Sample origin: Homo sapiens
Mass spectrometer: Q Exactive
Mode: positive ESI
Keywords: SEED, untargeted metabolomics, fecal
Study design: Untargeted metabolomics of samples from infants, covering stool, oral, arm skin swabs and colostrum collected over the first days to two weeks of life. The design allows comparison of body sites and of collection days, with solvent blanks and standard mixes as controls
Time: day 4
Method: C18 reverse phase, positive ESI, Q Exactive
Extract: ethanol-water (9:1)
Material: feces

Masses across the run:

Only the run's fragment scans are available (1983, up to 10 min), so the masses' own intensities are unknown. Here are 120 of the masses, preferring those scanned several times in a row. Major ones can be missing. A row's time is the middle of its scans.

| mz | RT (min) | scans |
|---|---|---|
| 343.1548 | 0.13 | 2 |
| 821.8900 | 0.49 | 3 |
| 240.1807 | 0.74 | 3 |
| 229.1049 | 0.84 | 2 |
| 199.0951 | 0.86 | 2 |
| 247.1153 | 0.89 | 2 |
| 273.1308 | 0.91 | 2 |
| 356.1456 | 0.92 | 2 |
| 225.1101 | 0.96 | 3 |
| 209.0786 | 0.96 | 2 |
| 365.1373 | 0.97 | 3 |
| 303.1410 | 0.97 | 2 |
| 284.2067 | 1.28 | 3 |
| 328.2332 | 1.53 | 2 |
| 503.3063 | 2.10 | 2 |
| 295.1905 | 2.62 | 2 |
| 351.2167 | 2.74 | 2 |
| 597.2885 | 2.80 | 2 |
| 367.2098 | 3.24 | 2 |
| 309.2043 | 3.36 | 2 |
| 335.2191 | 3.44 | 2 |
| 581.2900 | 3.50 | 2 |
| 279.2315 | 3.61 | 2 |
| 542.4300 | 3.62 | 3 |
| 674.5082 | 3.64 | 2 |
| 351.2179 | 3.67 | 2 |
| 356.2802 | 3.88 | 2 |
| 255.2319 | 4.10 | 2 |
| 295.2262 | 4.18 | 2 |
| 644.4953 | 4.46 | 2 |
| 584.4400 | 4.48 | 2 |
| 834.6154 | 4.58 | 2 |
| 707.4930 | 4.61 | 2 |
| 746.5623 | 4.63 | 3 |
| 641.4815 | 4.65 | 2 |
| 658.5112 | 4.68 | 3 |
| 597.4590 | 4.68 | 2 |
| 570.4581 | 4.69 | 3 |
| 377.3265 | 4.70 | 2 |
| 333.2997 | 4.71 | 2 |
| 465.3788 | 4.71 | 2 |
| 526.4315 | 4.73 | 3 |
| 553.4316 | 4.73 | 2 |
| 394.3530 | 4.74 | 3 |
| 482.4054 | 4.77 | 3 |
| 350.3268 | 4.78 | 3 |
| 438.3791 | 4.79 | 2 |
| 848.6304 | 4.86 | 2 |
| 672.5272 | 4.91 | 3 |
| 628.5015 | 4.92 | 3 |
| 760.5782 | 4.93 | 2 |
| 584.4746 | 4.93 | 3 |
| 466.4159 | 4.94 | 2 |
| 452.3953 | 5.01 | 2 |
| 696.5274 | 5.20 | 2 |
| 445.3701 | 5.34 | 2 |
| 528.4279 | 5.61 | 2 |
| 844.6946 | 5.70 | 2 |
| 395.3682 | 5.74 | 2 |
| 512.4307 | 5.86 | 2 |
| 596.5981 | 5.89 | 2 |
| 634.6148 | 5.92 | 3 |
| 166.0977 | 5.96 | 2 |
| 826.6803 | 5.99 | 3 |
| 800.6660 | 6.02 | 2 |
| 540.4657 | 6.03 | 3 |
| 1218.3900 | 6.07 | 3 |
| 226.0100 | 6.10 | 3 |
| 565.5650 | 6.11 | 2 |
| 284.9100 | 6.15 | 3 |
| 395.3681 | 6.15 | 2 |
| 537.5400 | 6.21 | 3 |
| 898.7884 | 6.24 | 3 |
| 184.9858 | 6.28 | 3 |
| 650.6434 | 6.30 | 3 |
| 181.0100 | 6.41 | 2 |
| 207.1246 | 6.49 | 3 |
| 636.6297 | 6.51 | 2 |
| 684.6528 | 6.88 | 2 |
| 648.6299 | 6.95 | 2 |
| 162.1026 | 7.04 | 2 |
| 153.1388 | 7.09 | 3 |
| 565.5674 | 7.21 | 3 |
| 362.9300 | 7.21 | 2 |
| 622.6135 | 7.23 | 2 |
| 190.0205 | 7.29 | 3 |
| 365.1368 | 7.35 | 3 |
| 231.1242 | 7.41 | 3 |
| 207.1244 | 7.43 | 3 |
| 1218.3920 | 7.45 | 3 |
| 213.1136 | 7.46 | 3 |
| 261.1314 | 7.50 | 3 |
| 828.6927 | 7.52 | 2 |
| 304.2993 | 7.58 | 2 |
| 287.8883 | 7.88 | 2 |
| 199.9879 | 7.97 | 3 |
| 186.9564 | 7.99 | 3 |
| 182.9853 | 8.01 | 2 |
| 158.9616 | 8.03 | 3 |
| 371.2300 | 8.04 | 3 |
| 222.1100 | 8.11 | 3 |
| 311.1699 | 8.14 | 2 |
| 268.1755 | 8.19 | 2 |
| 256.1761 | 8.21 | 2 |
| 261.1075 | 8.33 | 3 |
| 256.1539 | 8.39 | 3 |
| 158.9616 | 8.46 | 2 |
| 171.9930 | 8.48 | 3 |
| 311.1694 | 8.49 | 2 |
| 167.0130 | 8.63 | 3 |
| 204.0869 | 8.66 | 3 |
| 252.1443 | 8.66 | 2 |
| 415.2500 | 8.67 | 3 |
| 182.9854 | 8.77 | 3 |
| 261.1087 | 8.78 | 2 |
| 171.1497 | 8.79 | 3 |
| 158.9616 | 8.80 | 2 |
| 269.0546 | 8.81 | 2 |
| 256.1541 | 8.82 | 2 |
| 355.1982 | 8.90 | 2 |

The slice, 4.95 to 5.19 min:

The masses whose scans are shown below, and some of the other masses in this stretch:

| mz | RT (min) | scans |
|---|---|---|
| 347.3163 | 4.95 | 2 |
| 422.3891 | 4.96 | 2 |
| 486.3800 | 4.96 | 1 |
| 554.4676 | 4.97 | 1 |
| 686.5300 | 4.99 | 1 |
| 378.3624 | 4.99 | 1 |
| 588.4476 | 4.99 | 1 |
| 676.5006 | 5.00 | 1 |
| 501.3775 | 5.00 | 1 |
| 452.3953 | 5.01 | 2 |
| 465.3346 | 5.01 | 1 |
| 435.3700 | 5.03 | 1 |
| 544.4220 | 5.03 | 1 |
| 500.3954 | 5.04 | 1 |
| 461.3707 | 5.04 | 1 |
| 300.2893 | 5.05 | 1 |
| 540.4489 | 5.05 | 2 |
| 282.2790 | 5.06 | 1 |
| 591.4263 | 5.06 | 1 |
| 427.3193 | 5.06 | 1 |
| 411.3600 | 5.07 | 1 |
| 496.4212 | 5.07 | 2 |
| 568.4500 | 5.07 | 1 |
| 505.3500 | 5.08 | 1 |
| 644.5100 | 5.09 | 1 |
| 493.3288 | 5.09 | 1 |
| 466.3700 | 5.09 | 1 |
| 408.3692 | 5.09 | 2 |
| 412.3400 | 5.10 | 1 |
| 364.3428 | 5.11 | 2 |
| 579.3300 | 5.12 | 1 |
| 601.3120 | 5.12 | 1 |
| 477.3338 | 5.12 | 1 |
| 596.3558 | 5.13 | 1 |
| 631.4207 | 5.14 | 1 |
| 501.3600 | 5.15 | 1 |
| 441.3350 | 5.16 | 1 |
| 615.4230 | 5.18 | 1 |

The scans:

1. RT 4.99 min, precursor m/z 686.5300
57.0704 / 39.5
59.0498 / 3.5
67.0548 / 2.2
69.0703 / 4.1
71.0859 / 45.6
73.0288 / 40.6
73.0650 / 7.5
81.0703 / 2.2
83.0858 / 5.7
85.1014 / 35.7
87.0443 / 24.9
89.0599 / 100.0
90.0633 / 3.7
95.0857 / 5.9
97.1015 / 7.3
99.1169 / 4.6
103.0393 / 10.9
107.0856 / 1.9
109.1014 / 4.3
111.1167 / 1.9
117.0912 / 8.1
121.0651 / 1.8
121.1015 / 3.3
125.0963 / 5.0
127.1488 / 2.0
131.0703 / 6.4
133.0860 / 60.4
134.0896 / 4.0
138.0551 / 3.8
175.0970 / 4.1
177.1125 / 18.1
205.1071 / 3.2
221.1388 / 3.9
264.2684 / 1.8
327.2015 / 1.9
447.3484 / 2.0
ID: By mass alone: 103.0393 C4H7O3+, 97.1015 C7H13+, 95.0857 C7H11+, 89.0599 C4H9O2+, 87.0443 C4H7O2+, 85.1014 C6H13+, 83.0858 C6H11+, 73.0288 C3H5O2+, 71.0859 C5H11+, 57.0704 C4H9+. Possible markers: 89.0599 (polyethylene glycol unit). No formula scored well. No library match.

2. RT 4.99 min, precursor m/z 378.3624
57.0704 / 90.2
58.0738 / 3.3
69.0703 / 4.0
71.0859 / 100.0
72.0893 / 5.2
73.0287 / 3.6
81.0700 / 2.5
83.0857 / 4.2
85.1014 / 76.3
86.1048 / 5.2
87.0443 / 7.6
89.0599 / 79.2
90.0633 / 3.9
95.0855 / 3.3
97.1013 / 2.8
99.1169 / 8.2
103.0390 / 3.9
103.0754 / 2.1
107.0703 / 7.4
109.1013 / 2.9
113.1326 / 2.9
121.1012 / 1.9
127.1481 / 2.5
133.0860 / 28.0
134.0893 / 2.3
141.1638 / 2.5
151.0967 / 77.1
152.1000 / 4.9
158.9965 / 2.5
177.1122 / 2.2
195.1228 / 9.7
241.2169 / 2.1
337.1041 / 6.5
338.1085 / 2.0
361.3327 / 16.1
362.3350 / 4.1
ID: By mass alone: 107.0703 C4H11O3+, 99.1169 C7H15+, 89.0599 C4H9O2+, 87.0443 C4H7O2+, 85.1014 C6H13+, 71.0859 C5H11+, 57.0704 C4H9+. Possible markers: 89.0599 (polyethylene glycol unit). No formula scored well. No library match.

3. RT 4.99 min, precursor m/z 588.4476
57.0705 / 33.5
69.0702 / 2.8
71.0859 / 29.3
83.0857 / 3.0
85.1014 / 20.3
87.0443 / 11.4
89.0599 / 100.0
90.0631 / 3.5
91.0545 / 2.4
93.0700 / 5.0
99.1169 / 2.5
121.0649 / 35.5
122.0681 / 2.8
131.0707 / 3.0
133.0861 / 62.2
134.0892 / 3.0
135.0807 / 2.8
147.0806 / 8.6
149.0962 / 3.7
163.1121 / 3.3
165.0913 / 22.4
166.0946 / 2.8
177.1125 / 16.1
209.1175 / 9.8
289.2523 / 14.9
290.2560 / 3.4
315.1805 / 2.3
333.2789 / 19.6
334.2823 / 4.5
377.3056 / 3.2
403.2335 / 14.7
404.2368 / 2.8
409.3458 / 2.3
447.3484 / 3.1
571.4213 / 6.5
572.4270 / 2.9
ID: [M+NH4]+ of C32H58O8; a weak lead is CCCCCCCCCCCCc1ccc(OCCOCCOCCOCCOCCOCCOCCO)cc1 or something close to it.
Annotated peaks: 57.0705 C4H9+; 71.0859 C5H11+; 85.1014 C6H13+; 87.0443 C4H7O2+; 93.0700 C7H9+; 121.0649 C8H9O+; 147.0806 C10H11O+; 165.0913 C10H13O2+; 209.1175 C12H17O3+; 289.2523 C20H33O+; 403.2335 C20H35O8+; 571.4213 C32H59O8+ loss of NH3
Chance of each structure for C32H58O8 [M+NH4]+: 0.09 CCCCCCCCCCCCc1ccc(OCCOCCOCCOCCOCCOCCOCCO)cc1; 0.03 CCCCCCCCCCC(C)c1ccc(OCCOCCOCCOCCOCCOCCOCCO)cc1 (in silico); 0.88 other

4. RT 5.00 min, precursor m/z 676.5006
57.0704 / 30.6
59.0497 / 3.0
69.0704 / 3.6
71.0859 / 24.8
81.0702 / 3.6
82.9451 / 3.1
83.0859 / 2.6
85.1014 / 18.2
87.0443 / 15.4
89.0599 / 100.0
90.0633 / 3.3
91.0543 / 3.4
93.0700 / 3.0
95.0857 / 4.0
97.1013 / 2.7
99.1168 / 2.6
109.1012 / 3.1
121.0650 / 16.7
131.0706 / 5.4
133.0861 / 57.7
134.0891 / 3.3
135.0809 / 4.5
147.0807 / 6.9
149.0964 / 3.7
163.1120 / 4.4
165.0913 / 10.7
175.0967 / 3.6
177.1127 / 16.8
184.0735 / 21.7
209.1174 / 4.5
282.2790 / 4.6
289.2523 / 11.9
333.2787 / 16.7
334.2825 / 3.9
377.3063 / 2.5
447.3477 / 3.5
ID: [M+NH4]+ of C36H66O10; a weak lead is CCCCCCCCCCCCc1ccc(OCCOCCOCCOCCOCCOCCOCCOCCOCCO)cc1 or something close to it. Class: Phenol ethers.
Annotated peaks: 57.0704 C4H9+; 71.0859 C5H11+; 85.1014 C6H13+; 87.0443 C4H7O2+; 121.0650 C8H9O+; 131.0706 C6H11O3+; 135.0809 C9H11O+; 147.0807 C10H11O+; 163.1120 C11H15O+; 165.0913 C10H13O2+; 209.1174 C12H17O3+; 282.2790 C18H36NO+; 289.2523 C20H33O+; 333.2787 C22H37O2+
Chance of each structure for C36H66O10 [M+NH4]+: 0.31 CCCCCCCCCCCCc1ccc(OCCOCCOCCOCCOCCOCCOCCOCCOCCO)cc1; 0.69 other

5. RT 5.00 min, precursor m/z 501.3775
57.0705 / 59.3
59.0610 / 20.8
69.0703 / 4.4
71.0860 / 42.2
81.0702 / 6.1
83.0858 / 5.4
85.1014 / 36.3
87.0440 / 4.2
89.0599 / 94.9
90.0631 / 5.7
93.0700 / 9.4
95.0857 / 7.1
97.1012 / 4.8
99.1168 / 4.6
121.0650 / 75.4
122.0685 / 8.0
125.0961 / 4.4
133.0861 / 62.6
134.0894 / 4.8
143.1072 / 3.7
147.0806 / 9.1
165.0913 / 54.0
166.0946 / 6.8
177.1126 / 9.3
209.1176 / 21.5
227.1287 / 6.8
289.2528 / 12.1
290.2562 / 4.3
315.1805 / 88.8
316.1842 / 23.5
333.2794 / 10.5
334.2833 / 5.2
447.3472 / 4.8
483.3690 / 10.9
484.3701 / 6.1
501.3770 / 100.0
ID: [M+Na]+ of C26H54O7; a weak lead is 3,6,9,12,15,18-Hexaoxadotriacontan-1-ol, CCCCCCCCCCCCCCOCCOCCOCCOCCOCCOCCO or something close to it. Class: Organooxygen compounds. Another ion of the same compound would help confirm this.
Annotated peaks: 57.0705 C4H9+; 69.0703 C5H9+; 71.0860 C5H11+; 81.0702 C6H9+; 83.0858 C6H11+; 85.1014 C6H13+; 87.0440 C4H7O2+; 93.0700 C7H9+; 95.0857 C7H11+; 97.1012 C7H13+; 99.1168 C7H15+; 121.0650 C8H9O+; 125.0961 C8H13O+; 147.0806 C10H11O+; 165.0913 C10H13O2+; 209.1176 C12H17O3+; 227.1287 C12H19O4+; 315.1805 C14H28NaO6+; 483.3690 C26H52NaO6+ loss of H2O; 501.3770 C26H54NaO7+ (precursor)

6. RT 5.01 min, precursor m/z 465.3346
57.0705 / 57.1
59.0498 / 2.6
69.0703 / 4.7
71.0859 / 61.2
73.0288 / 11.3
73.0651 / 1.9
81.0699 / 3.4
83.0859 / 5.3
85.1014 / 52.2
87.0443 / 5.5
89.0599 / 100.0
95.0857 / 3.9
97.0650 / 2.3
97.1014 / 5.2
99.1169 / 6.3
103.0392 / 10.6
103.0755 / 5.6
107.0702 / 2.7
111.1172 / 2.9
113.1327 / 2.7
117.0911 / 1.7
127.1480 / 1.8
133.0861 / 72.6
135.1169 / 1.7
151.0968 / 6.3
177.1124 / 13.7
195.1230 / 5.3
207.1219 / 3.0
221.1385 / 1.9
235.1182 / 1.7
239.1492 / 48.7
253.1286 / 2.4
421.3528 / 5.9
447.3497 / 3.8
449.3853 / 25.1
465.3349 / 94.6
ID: Best ion formula, uncertain: C29H46NaO3+. Another ion of the same compound would help confirm this.
Annotated peaks: 57.0705 C4H9+; 69.0703 C5H9+; 71.0859 C5H11+; 73.0288 C3H5O2+; 83.0859 C6H11+; 85.1014 C6H13+; 87.0443 C4H7O2+; 97.1014 C7H13+; 99.1169 C7H15+; 103.0392 C4H7O3+; 103.0755 C5H11O2+; 465.3349 C29H46NaO3+ (precursor)

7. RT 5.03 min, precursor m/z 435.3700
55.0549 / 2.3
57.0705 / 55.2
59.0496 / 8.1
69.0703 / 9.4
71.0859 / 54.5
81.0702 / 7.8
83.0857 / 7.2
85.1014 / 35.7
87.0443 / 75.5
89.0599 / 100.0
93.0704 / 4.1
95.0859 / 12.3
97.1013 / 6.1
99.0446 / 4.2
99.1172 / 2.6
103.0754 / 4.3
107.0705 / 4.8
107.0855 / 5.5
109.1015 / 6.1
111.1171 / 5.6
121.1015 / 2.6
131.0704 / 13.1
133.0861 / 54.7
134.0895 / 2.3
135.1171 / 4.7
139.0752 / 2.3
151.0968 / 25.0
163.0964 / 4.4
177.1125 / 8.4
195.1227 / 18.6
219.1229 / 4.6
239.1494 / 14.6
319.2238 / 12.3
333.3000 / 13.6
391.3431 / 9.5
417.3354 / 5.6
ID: Best ion formula, uncertain: C24H51O6+.
Annotated peaks: 57.0705 C4H9+; 59.0496 C3H7O+; 69.0703 C5H9+; 71.0859 C5H11+; 81.0702 C6H9+; 83.0857 C6H11+; 85.1014 C6H13+; 87.0443 C4H7O2+; 93.0704 C7H9+; 95.0859 C7H11+; 97.1013 C7H13+; 99.0446 C5H7O2+; 103.0754 C5H11O2+; 107.0705 C4H11O3+; 107.0855 C8H11+; 109.1015 C8H13+; 111.1171 C8H15+; 131.0704 C6H11O3+; 135.1171 C10H15+; 151.0968 C6H15O4+; 163.0964 C7H15O4+; 195.1227 C8H19O5+; 219.1229 C10H19O5+; 239.1494 C10H23O6+; 333.3000 C19H41O4+; 391.3431 C22H47O5+ loss of C2H4O
Chance of each structure for C24H50O6 [M+H]+: 0.43 CCCCCCCCCCCCCCOCCOCCOCCOCCOCCO; 0.57 other

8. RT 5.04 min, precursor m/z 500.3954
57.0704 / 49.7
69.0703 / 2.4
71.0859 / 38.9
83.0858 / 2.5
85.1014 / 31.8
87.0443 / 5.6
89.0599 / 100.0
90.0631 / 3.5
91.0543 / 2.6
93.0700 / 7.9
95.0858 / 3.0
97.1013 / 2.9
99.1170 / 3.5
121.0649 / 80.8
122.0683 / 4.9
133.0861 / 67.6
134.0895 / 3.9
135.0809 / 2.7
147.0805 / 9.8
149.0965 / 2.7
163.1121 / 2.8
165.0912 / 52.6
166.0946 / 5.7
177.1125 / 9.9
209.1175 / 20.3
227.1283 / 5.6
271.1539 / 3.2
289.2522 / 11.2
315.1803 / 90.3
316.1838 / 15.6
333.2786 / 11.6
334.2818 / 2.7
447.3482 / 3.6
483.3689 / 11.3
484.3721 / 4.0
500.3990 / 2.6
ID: [M+NH4]+ of C28H50O6; a weak lead is CCCCCCCCCCCCc1ccc(OCCOCCOCCOCCOCCO)cc1 or something close to it. Class: Benzene and substituted derivatives.
Annotated peaks: 57.0704 C4H9+; 71.0859 C5H11+; 85.1014 C6H13+; 87.0443 C4H7O2+; 93.0700 C7H9+; 121.0649 C8H9O+; 147.0805 C10H11O+; 165.0912 C10H13O2+; 209.1175 C12H17O3+; 227.1283 C12H19O4+; 315.1803 C16H27O6+; 483.3689 C28H51O6+ loss of NH3; 500.3990 C28H54NO6+ (precursor)
Chance of each structure for C28H50O6 [M+NH4]+: 0.17 CCCCCCCCCCCCc1ccc(OCCOCCOCCOCCOCCO)cc1; 0.05 CCCCCCCCCC(C)(C)c1ccc(OCCOCCOCCOCCOCCO)cc1 (in silico); 0.78 other

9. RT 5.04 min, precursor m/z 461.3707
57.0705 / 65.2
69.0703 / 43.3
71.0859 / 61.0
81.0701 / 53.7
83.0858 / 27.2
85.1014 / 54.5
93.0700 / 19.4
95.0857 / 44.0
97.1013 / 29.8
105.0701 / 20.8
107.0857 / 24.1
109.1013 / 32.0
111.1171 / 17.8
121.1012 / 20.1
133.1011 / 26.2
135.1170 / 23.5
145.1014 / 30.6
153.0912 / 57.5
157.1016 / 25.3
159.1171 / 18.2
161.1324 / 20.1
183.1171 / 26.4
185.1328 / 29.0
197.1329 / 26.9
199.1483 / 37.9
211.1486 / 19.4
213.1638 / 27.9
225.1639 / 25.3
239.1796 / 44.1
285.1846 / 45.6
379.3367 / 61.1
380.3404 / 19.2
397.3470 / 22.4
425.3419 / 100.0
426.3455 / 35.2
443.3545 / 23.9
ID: By mass alone: 161.1324 C12H17+, 159.1171 C12H15+, 157.1016 C12H13+, 145.1014 C11H13+, 135.1170 C10H15+, 121.1012 C9H13+, 111.1171 C8H15+, 109.1013 C8H13+, 107.0857 C8H11+, 105.0701 C8H9+, 97.1013 C7H13+, 95.0857 C7H11+, 93.0700 C7H9+, 85.1014 C6H13+, 83.0858 C6H11+, 81.0701 C6H9+, 71.0859 C5H11+, 69.0703 C5H9+, 57.0705 C4H9+. No formula scored well. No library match.

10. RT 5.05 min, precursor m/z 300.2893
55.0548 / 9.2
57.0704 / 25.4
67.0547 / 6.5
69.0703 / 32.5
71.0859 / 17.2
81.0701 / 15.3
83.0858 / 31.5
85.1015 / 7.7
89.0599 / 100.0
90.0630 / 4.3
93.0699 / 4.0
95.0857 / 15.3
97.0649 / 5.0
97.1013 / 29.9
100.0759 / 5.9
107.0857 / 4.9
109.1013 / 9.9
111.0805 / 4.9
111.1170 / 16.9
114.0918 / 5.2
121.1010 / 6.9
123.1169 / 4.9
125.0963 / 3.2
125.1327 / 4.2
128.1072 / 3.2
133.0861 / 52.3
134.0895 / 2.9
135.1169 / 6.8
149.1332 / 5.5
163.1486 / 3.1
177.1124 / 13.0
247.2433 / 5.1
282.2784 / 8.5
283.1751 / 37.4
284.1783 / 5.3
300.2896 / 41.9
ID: Composition C18H38NO2+; not identified further.
Annotated peaks: 55.0548 C4H7+; 57.0704 C4H9+; 67.0547 C5H7+; 69.0703 C5H9+; 71.0859 C5H11+; 81.0701 C6H9+; 83.0858 C6H11+; 85.1015 C6H13+; 95.0857 C7H11+; 97.0649 C6H9O+; 97.1013 C7H13+; 100.0759 C5H10NO+; 107.0857 C8H11+; 109.1013 C8H13+; 111.0805 C7H11O+; 111.1170 C8H15+; 114.0918 C6H12NO+; 121.1010 C9H13+; 123.1169 C9H15+; 125.1327 C9H17+; 135.1169 C10H15+; 149.1332 C11H17+; 247.2433 C18H31+ loss of 2 H2O + NH3; 282.2784 C18H36NO+ loss of H2O; 300.2896 C18H38NO2+ (precursor)

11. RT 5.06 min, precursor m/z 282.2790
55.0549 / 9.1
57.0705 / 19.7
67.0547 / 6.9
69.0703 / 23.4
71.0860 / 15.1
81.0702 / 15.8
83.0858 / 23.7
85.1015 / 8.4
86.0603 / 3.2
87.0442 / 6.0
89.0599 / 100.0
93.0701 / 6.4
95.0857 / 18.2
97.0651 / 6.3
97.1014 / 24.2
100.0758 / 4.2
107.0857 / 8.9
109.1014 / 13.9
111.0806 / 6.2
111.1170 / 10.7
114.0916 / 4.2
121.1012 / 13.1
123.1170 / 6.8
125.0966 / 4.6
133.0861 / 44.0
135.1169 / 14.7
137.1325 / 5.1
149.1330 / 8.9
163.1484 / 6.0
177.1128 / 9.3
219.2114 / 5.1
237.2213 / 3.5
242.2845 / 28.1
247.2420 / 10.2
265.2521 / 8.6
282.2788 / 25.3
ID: Composition C18H36NO+; not identified further. This scan alone may not settle the call.
Annotated peaks: 55.0549 C4H7+; 57.0705 C4H9+; 67.0547 C5H7+; 69.0703 C5H9+; 71.0860 C5H11+; 81.0702 C6H9+; 83.0858 C6H11+; 85.1015 C6H13+; 93.0701 C7H9+; 95.0857 C7H11+; 97.0651 C6H9O+; 97.1014 C7H13+; 100.0758 C5H10NO+; 107.0857 C8H11+; 109.1014 C8H13+; 111.0806 C7H11O+; 111.1170 C8H15+; 114.0916 C6H12NO+; 121.1012 C9H13+; 123.1170 C9H15+; 125.0966 C8H13O+; 135.1169 C10H15+; 137.1325 C10H17+; 149.1330 C11H17+; 219.2114 C16H27+; 247.2420 C18H31+ loss of H2O + NH3; 265.2521 C18H33O+ loss of NH3; 282.2788 C18H36NO+ (precursor)

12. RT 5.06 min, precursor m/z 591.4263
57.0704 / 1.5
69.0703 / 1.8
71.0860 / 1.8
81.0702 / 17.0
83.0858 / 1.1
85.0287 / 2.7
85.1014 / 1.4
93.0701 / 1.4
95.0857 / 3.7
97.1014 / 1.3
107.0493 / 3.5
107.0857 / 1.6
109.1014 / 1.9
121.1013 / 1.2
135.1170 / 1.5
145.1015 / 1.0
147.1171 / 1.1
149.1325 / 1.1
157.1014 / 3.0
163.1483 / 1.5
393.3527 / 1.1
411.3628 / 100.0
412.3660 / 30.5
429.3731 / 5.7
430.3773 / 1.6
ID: [M+H]+ of C35H58O7; a weak lead is CCC(CCC(C)C1CCC2C3C(=O)C=C4CC(OC5OC(CO)C(O)C(O)C5O)CCC4(C)C3CCC12C)C(C)C or something close to it. Class: Steroids and steroid derivatives.
Annotated peaks: 81.0702 C6H9+; 411.3628 C29H47O+; 429.3731 C29H49O2+

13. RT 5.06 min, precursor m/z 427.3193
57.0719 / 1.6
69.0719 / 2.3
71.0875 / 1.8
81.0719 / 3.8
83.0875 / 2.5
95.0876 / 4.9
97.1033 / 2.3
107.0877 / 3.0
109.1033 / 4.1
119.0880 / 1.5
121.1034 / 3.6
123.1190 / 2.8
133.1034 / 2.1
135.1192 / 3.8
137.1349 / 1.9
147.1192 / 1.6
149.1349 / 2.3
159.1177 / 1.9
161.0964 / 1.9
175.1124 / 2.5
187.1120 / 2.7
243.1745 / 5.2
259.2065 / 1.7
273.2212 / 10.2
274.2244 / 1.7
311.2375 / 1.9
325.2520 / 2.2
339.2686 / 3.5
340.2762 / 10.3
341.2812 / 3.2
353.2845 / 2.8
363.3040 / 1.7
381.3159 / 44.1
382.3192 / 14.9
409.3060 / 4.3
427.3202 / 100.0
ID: Composition C28H43O3+; not identified further. This scan alone may not settle the call.
Annotated peaks: 159.1177 C12H15+; 161.0964 C11H13O+; 175.1124 C12H15O+; 187.1120 C13H15O+; 243.1745 C17H23O+; 273.2212 C19H29O+; 311.2375 C22H31O+; 325.2520 C23H33O+; 339.2686 C24H35O+ loss of C4H8O2; 340.2762 C24H36O+•; 353.2845 C25H37O+ loss of C3H6O2; 381.3159 C27H41O+ loss of CH2O2; 427.3202 C28H43O3+ (precursor)

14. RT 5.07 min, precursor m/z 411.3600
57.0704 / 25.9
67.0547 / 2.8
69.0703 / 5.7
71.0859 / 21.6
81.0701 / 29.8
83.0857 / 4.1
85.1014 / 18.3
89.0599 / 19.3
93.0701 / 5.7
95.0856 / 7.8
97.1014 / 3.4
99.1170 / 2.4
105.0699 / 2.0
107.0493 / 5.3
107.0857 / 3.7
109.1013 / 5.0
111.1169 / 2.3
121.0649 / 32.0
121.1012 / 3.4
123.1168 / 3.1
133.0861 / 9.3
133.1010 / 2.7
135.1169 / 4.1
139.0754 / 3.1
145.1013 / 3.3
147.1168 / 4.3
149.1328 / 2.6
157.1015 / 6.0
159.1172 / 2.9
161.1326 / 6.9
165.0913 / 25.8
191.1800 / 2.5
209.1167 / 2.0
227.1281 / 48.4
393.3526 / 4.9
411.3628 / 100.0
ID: Best ion formula, uncertain: C29H47O+.
Annotated peaks: 57.0704 C4H9+; 67.0547 C5H7+; 69.0703 C5H9+; 71.0859 C5H11+; 81.0701 C6H9+; 83.0857 C6H11+; 85.1014 C6H13+; 93.0701 C7H9+; 95.0856 C7H11+; 97.1014 C7H13+; 99.1170 C7H15+; 105.0699 C8H9+; 107.0493 C7H7O+; 107.0857 C8H11+; 109.1013 C8H13+; 111.1169 C8H15+; 121.0649 C8H9O+; 121.1012 C9H13+; 123.1168 C9H15+; 135.1169 C10H15+; 145.1013 C11H13+; 147.1168 C11H15+; 149.1328 C11H17+; 157.1015 C12H13+; 159.1172 C12H15+; 161.1326 C12H17+; 191.1800 C14H23+; 393.3526 C29H45+ loss of H2O; 411.3628 C29H47O+ (precursor)
Chance of each structure for C29H46O [M+H]+: 0.34 Stigmasta-3,5-dien-7-one, CCC(CCC(C)C1CCC2C3C(=O)C=C4C=CCCC4(C)C3CCC12C)C(C)C; 0.04 CCC(CCC(C)C1CCC2C3=CC=C4CC(O)C=CC4(C)C3CCC21C)C(C)C; 0.62 other

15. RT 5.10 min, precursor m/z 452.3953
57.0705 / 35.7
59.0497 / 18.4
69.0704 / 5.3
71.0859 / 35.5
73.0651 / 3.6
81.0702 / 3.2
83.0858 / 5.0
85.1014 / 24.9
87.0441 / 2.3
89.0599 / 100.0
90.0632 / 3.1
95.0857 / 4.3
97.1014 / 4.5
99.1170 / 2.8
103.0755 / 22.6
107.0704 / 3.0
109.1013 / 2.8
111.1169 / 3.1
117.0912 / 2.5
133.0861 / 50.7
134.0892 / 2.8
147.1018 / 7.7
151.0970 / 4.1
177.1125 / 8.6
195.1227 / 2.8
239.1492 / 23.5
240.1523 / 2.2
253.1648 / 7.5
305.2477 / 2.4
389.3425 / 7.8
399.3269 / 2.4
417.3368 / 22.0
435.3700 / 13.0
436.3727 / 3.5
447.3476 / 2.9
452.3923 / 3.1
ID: [M+NH4]+ of C24H50O6; a weak lead is CCCCCCCCCCCCCCOCCOCCOCCOCCOCCO or something close to it. Class: Organooxygen compounds.
Annotated peaks: 57.0705 C4H9+; 59.0497 C3H7O+; 69.0704 C5H9+; 71.0859 C5H11+; 83.0858 C6H11+; 85.1014 C6H13+; 95.0857 C7H11+; 97.1014 C7H13+; 103.0755 C5H11O2+; 147.1018 C7H15O3+; 151.0970 C6H15O4+; 239.1492 C10H23O6+; 253.1648 C11H25O6+; 435.3700 C24H51O6+ loss of NH3; 452.3923 C24H54NO6+ (precursor)

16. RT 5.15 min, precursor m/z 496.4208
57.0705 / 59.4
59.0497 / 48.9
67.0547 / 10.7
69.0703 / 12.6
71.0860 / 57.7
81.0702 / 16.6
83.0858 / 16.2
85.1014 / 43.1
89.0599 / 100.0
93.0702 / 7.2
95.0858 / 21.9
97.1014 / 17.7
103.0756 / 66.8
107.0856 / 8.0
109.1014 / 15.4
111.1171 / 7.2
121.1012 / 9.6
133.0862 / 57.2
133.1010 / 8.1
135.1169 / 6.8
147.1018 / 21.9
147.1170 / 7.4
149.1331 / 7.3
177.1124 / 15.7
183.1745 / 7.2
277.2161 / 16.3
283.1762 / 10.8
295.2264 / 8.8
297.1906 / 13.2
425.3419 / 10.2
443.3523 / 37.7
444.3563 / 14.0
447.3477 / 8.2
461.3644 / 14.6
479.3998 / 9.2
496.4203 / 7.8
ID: Elutes with scan 5, and the two masses fit one molecule, C26H54O7, as [M+Na]+ there and [M+NH4]+ here. That would make the ion C26H58NO7+.
Annotated peaks: 57.0705 C4H9+; 59.0497 C3H7O+; 67.0547 C5H7+; 69.0703 C5H9+; 71.0860 C5H11+; 81.0702 C6H9+; 83.0858 C6H11+; 85.1014 C6H13+; 93.0702 C7H9+; 95.0858 C7H11+; 97.1014 C7H13+; 103.0756 C5H11O2+; 107.0856 C8H11+; 109.1014 C8H13+; 111.1171 C8H15+; 121.1012 C9H13+; 135.1169 C10H15+; 147.1018 C7H15O3+; 147.1170 C11H15+; 149.1331 C11H17+; 183.1745 C12H23O+; 283.1762 C12H27O7+; 297.1906 C13H29O7+; 496.4203 C26H58NO7+ (precursor)
Chance of each structure for C26H54O7 [M+NH4]+: 0.22 CCCCCCCCCCCCCOCCOCCOCCOCCOCCOCCOC; 0.04 3,6,9,12,15,18-Hexaoxadotriacontan-1-ol, CCCCCCCCCCCCCCOCCOCCOCCOCCOCCOCCO; 0.74 other

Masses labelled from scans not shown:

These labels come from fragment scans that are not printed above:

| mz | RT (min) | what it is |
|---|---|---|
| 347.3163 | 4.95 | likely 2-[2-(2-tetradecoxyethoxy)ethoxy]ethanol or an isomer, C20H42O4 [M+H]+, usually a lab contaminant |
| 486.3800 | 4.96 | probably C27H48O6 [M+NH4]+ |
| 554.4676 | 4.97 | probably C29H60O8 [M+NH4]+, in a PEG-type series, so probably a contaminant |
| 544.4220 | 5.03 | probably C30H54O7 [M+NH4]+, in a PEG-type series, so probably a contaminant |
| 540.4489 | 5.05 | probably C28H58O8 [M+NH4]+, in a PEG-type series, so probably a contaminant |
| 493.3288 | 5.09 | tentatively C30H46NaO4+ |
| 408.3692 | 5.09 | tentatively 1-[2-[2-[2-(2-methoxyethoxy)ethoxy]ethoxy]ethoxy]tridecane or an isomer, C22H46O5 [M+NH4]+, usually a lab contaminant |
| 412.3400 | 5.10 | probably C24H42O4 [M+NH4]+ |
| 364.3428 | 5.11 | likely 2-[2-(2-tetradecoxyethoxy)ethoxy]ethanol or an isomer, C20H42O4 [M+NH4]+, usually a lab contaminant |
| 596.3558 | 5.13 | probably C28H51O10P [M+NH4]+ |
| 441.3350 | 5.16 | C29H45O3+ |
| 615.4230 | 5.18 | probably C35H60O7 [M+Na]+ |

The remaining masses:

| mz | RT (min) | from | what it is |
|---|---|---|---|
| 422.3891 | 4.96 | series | likely a PEG-type polymer or detergent, in a series 44.026 Da apart in neutral mass |
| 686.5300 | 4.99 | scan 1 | unknown |
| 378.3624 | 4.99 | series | likely a PEG-type polymer or detergent, in a series 44.026 Da apart in neutral mass |
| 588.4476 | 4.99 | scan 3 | tentatively CCCCCCCCCCCCc1ccc(OCCOCCOCCOCCOCCOCCOCCO)cc1 or an isomer, C32H58O8 [M+NH4]+, usually a lab contaminant |
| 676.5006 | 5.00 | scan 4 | tentatively CCCCCCCCCCCCc1ccc(OCCOCCOCCOCCOCCOCCOCCOCCOCCO)cc1 or an isomer, C36H66O10 [M+NH4]+, usually a lab contaminant |
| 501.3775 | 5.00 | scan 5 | tentatively 3,6,9,12,15,18-Hexaoxadotriacontan-1-ol or an isomer, C26H54O7 [M+Na]+, usually a lab contaminant |
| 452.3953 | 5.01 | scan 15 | tentatively CCCCCCCCCCCCCCOCCOCCOCCOCCOCCO or an isomer, C24H50O6 [M+NH4]+, usually a lab contaminant |
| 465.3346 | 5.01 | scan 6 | tentatively C29H46NaO3+ |
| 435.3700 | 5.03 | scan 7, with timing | probably [M+H]+ of the molecule that gives 452.3953 (tentatively CCCCCCCCCCCCCCOCCOCCOCCOCCOCCO or an isomer), usually a lab contaminant |
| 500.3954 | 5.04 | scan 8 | tentatively CCCCCCCCCCCCc1ccc(OCCOCCOCCOCCOCCO)cc1 or an isomer, C28H50O6 [M+NH4]+, usually a lab contaminant |
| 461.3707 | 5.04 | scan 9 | unknown |
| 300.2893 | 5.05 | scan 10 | C18H38NO2+ |
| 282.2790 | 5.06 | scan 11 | probably C18H36NO+ |
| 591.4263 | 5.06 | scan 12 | tentatively CCC(CCC(C)C1CCC2C3C(=O)C=C4CC(OC5OC(CO)C(O)C(O)C5O)CCC4(C)C3CCC12C)C(C)C or an isomer, C35H58O7 [M+H]+ |
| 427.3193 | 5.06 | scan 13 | probably C28H43O3+ |
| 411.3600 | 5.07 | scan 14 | tentatively C29H47O+ |
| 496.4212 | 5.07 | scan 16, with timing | probably [M+NH4]+ of the molecule that gives 501.3775 (tentatively 3,6,9,12,15,18-Hexaoxadotriacontan-1-ol or an isomer), usually a lab contaminant |
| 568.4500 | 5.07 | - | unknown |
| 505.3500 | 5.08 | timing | probably [M+Na]+ of the molecule that gives 500.3954 (tentatively CCCCCCCCCCCCc1ccc(OCCOCCOCCOCCOCCO)cc1 or an isomer), usually a lab contaminant |
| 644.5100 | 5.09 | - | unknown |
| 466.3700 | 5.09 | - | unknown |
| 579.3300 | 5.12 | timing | probably [M+H]+ of the molecule that gives 596.3558 (C28H51O10P) |
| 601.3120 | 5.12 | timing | probably [M+Na]+ of the molecule that gives 596.3558 (C28H51O10P) |
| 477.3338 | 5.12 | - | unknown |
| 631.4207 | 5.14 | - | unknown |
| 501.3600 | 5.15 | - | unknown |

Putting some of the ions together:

- At 5.00 min, 2 masses probably come from one molecule, tentatively 3,6,9,12,15,18-Hexaoxadotriacontan-1-ol or an isomer (C26H54O7), usually a lab contaminant: 501.3775 [M+Na]+ and 496.4212 [M+NH4]+.
- At 5.01 min, 2 masses probably come from one molecule, tentatively CCCCCCCCCCCCCCOCCOCCOCCOCCOCCO or an isomer (C24H50O6), usually a lab contaminant: 452.3953 [M+NH4]+ and 435.3700 [M+H]+.
- At 5.04 min, 2 masses probably come from one molecule, tentatively CCCCCCCCCCCCc1ccc(OCCOCCOCCOCCOCCO)cc1 or an isomer (C28H50O6), usually a lab contaminant: 500.3954 [M+NH4]+ and 505.3500 [M+Na]+.
- At 5.13 min, 3 masses probably come from one molecule, C28H51O10P: 596.3558 [M+NH4]+, 579.3300 [M+H]+ and 601.3120 [M+Na]+.